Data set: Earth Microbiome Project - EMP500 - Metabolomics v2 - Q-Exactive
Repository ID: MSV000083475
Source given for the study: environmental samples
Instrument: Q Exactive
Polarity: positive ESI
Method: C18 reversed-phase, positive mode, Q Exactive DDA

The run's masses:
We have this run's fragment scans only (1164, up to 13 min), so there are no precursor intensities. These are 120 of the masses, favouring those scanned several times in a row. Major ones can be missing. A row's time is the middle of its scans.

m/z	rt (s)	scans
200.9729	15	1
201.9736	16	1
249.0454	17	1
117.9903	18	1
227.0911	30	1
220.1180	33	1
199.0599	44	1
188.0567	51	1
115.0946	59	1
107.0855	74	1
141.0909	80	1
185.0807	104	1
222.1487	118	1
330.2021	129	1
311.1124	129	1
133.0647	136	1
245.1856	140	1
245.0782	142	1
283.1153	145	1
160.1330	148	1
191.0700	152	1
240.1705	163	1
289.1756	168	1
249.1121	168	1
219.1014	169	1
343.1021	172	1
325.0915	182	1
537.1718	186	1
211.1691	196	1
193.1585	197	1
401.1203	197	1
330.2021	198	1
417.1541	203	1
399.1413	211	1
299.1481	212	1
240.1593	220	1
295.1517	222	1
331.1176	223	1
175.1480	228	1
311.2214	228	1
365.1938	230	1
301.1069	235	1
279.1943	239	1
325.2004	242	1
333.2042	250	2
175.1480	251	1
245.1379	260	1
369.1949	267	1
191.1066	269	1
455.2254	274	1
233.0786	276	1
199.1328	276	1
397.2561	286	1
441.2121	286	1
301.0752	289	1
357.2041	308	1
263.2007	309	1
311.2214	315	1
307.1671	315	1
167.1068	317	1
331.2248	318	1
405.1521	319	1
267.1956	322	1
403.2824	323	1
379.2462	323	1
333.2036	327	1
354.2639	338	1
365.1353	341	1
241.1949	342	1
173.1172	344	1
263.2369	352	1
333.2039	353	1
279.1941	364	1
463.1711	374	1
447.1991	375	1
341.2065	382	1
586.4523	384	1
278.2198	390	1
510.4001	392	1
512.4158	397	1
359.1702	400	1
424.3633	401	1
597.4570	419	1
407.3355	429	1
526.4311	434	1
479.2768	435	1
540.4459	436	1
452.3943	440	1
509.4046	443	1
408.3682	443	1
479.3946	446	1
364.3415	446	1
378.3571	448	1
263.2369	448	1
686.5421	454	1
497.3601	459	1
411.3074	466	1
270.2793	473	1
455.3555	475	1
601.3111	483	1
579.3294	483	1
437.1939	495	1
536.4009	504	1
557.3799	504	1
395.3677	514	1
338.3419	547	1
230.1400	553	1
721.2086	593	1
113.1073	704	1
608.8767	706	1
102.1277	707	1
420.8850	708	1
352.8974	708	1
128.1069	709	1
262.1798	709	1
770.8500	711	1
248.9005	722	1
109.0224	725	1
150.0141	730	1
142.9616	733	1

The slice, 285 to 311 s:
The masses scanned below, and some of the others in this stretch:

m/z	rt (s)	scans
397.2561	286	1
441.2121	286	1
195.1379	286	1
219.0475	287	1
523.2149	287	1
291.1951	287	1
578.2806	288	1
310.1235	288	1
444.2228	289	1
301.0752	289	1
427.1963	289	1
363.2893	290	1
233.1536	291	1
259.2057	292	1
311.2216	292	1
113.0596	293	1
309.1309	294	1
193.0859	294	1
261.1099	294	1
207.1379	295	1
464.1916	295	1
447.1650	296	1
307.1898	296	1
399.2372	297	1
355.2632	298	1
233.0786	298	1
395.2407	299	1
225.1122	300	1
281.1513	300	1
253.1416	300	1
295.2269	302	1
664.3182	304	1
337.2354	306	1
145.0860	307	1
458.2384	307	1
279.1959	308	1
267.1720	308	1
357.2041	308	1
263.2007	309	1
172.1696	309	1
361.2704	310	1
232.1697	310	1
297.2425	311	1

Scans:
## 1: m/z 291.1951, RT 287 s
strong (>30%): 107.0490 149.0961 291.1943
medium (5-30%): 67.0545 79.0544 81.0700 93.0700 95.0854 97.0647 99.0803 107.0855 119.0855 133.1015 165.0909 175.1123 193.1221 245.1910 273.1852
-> Assigned ions: 273.1852 C18H25O2+, 165.0909 C10H13O2+, 149.0961 C10H13O+, 107.0490 C7H7O+. Level 3: related to FA 18:4, with +O -H2 (+13.9793 Da). Ion C18H27O3+, neutral C18H26O3. The link is tentative.

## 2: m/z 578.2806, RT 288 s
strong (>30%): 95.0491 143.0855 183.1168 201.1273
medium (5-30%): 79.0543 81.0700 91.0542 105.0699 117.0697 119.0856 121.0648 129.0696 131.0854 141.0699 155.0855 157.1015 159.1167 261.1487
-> Assigned product ions: 201.1273 C14H17O+, 143.0855 C11H11+, 95.0491 C6H7O+. Likely formula C26H40O13 ([M+NH4]+, ion C26H44NO13+).

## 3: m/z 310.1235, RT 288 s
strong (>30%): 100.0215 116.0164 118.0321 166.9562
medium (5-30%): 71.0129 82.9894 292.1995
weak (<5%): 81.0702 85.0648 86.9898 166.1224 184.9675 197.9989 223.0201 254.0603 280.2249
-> Fragments: 166.9562 C3H4O4PS+, 118.0321 C4H8NOS+, 100.0215 C4H6NS+. Tentative composition C12H25NO4PS+.
Possible structures for C12H24NO4PS [M+H]+ (probability):
  CCCCOP(=O)(OCCCC)SC=CC(=O)NC (in silico) 13%
  something else 87%

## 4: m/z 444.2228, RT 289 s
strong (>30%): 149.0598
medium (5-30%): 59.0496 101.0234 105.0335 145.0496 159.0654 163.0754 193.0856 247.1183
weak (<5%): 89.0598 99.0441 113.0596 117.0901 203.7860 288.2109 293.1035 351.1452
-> Likely formula C21H30O9 ([M+NH4]+, ion C21H34NO9+). Class: Benzene and substituted derivatives.

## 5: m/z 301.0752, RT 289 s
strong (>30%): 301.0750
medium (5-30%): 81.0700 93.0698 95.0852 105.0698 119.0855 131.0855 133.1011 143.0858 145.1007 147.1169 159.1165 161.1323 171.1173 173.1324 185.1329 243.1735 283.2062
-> Tentative composition C18H15NaOP+. This ion alone may not settle the call.

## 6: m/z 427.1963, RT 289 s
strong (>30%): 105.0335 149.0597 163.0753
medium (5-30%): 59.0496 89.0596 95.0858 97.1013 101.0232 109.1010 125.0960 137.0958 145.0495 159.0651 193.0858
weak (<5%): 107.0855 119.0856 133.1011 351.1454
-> Elutes with scan 4, and the two masses fit one molecule, C21H30O9, as [M+NH4]+ there and [M+H]+ here. The ion is then C21H31O9+.

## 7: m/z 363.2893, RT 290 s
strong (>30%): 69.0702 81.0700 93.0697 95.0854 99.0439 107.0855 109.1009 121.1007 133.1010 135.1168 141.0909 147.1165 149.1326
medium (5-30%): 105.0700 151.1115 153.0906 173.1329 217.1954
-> Tentative composition C23H39O3+.

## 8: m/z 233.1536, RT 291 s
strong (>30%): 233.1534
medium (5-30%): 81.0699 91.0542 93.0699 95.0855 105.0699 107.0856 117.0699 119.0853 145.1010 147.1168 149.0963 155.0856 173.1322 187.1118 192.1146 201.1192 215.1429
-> Fragments: 187.1118 C13H15O+, 145.1010 C11H13+, 117.0699 C9H9+, 105.0699 C8H9+. Composition C15H21O2+; not identified further.

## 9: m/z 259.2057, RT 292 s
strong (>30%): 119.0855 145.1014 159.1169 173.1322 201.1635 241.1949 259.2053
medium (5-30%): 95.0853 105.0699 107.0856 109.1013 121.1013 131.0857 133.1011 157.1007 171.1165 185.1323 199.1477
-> Composition C18H27O+; not identified further.

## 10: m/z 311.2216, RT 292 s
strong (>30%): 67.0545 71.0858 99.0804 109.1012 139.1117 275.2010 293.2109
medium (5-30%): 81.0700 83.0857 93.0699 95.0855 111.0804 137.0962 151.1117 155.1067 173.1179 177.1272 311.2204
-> Composition C18H31O4+; not identified further.

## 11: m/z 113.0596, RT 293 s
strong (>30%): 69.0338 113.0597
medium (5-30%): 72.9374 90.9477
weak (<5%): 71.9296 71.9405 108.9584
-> Likely (Hydroxyethyl)methacrylate, C=C(C)C(=O)OCCO (C6H10O3, [M+H-H2O]+).
Possible structures for C6H10O3 [M+H-H2O]+ (probability):
  (Hydroxyethyl)methacrylate, C=C(C)C(=O)OCCO 70%
  something else 30%

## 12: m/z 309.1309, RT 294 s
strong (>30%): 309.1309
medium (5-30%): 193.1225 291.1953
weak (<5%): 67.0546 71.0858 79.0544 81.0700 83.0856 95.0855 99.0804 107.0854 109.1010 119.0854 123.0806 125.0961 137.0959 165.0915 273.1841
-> Tentative composition C14H22NaO6+. A better scan would help confirm this.

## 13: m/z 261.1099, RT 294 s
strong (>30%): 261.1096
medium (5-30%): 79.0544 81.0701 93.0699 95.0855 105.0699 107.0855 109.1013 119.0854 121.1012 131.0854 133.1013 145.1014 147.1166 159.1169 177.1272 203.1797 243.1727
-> Tentative composition C13H18NaO4+. A better scan would help confirm this.

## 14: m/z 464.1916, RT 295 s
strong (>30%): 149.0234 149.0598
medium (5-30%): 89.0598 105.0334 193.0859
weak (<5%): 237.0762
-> Likely formula C23H26O9 ([M+NH4]+, ion C23H30NO9+). Class: Benzene and substituted derivatives.
Possible structures for C23H26O9 [M+NH4]+ (probability):
  O=C(OCCOCCOC(=O)c1ccccc1C(=O)OCCOCCO)c1ccccc1 (in silico) 23%
  something else 77%

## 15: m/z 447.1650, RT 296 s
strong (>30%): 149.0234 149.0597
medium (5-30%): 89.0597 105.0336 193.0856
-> Appears at about the same time as scan 14, and the two masses fit one molecule, C23H26O9, as [M+NH4]+ there and [M+H]+ here. The ion is then C23H27O9+.

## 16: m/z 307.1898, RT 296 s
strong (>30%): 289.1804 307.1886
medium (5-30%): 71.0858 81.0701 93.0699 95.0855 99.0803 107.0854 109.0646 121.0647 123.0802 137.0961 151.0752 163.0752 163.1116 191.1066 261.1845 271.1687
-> Neutral losses: H2O to 289.1804, 2 H2O to 271.1687, CH2O2 to 261.1845. Composition C18H27O4+; not identified further. A better scan would help confirm this.

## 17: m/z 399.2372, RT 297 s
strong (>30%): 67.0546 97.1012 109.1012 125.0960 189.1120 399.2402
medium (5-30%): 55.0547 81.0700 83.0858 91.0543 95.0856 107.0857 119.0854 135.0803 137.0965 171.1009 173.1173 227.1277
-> By mass alone: 173.1173 C9H17O3+, 125.0960 C8H13O+, 109.1012 C8H13+, 97.1012 C7H13+, 67.0546 C5H7+. Tentative formulas, best first: C21H35O7+, score 0.84.

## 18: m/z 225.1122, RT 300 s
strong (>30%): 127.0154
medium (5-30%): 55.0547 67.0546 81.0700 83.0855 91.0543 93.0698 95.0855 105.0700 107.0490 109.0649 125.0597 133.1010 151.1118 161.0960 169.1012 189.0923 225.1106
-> Neutral losses: CH2O2 + H2O to 161.0960, C2H2O3 to 151.1118, C5H8O4 to 93.0698. Likely formula C12H16O4 ([M+H]+, ion C12H17O4+).

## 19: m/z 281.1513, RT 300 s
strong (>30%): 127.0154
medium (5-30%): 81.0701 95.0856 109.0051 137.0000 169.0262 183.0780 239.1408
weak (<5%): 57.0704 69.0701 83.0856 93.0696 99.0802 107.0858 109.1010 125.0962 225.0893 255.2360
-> Composition C17H22NaO2+; not identified further. This ion alone may not settle the call.

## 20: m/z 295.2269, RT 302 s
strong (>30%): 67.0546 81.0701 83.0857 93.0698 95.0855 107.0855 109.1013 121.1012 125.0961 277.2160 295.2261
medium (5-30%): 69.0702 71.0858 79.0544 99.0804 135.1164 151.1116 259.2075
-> Assigned product ions: 277.2160 C18H29O2+, 125.0961 C8H13O+, 121.1012 C9H13+, 95.0855 C7H11+, 81.0701 C6H9+, 67.0546 C5H7+. Composition C18H31O3+; not identified further.

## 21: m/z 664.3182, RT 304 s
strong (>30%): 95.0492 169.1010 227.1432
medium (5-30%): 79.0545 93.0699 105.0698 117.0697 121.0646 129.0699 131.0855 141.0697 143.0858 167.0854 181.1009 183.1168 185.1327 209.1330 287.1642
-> Likely formula C30H46O15 ([M+NH4]+, ion C30H50NO15+).

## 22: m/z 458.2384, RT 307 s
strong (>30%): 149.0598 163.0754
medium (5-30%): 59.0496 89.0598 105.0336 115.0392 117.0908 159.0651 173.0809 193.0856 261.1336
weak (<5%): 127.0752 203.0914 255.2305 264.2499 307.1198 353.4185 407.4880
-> Fragment formulas: 163.0754 C10H11O2+, 149.0598 C9H9O2+, 105.0336 C7H5O+, 59.0496 C3H7O+. Likely formula C22H32O9 ([M+NH4]+, ion C22H36NO9+). Class: Benzene and substituted derivatives.

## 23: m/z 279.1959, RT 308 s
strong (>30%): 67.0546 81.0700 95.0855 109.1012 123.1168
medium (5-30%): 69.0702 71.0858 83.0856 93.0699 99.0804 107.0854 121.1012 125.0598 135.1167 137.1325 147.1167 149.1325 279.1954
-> Composition C17H27O3+; not identified further.

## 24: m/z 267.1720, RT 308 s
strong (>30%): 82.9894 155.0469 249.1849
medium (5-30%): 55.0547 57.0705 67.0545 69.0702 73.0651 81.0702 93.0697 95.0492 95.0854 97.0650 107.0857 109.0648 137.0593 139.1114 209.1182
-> Tentative composition C12H28O4P+. The call may need more than this one scan.
Possible structures for C12H27O4P [M+H]+ (probability):
  Tributyl phosphate, CCCCOP(=O)(OCCCC)OCCCC 21%
  Triisobutyl phosphate, CC(C)COP(=O)(OCC(C)C)OCC(C)C 3%
  something else 76%

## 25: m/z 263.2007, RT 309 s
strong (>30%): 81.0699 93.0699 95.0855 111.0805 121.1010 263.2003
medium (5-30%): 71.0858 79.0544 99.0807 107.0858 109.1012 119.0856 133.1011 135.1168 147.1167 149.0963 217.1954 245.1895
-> Assigned product ions: 121.1010 C9H13+, 81.0699 C6H9+. Composition C17H27O2+; not identified further.

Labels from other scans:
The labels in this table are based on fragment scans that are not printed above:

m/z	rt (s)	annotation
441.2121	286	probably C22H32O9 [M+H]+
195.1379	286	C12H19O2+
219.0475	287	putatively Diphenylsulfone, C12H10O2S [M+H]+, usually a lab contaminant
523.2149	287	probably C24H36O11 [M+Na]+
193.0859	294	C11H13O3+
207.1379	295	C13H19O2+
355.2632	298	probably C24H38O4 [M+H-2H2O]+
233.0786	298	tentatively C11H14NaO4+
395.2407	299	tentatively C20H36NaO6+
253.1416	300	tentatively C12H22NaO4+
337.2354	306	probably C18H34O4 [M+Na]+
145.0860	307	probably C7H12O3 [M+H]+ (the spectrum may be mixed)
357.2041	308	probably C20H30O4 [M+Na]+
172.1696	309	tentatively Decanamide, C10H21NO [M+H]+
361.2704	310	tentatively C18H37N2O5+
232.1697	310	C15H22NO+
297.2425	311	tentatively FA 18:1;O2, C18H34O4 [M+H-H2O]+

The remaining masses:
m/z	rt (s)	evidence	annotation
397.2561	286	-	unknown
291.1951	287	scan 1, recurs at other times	C18H27O3+ (perhaps background, or a peak's tail)
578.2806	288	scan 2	probably C26H40O13 [M+NH4]+
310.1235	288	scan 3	tentatively C12H25NO4PS+
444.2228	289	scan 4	probably C21H30O9 [M+NH4]+
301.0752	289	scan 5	tentatively C18H15NaOP+
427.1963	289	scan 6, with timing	probably [M+H]+ of the molecule that gives 444.2228 (C21H30O9)
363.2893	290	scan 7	tentatively C23H39O3+
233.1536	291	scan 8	C15H21O2+
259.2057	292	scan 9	C18H27O+
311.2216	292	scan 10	C18H31O4+
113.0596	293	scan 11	likely (Hydroxyethyl)methacrylate, C6H10O3 [M+H-H2O]+, usually a lab contaminant
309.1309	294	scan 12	tentatively C14H22NaO6+
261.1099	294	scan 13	tentatively C13H18NaO4+
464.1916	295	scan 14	probably C23H26O9 [M+NH4]+
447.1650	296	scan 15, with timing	probably [M+H]+ of the molecule that gives 464.1916 (C23H26O9)
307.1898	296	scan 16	probably C18H27O4+
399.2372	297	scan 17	unknown
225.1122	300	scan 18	probably C12H16O4 [M+H]+
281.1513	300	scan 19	probably C17H22NaO2+
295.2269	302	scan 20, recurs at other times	C18H31O3+ (perhaps background, or a peak's tail)
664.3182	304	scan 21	probably C30H46O15 [M+NH4]+
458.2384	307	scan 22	probably C22H32O9 [M+NH4]+
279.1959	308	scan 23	C17H27O3+
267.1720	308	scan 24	tentatively C12H28O4P+
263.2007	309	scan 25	C17H27O2+

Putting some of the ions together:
- At 289 s, 2 masses probably come from one molecule, C21H30O9: 444.2228 [M+NH4]+ and 427.1963 [M+H]+.
- At 295 s, 2 masses probably come from one molecule, C23H26O9: 464.1916 [M+NH4]+ and 447.1650 [M+H]+.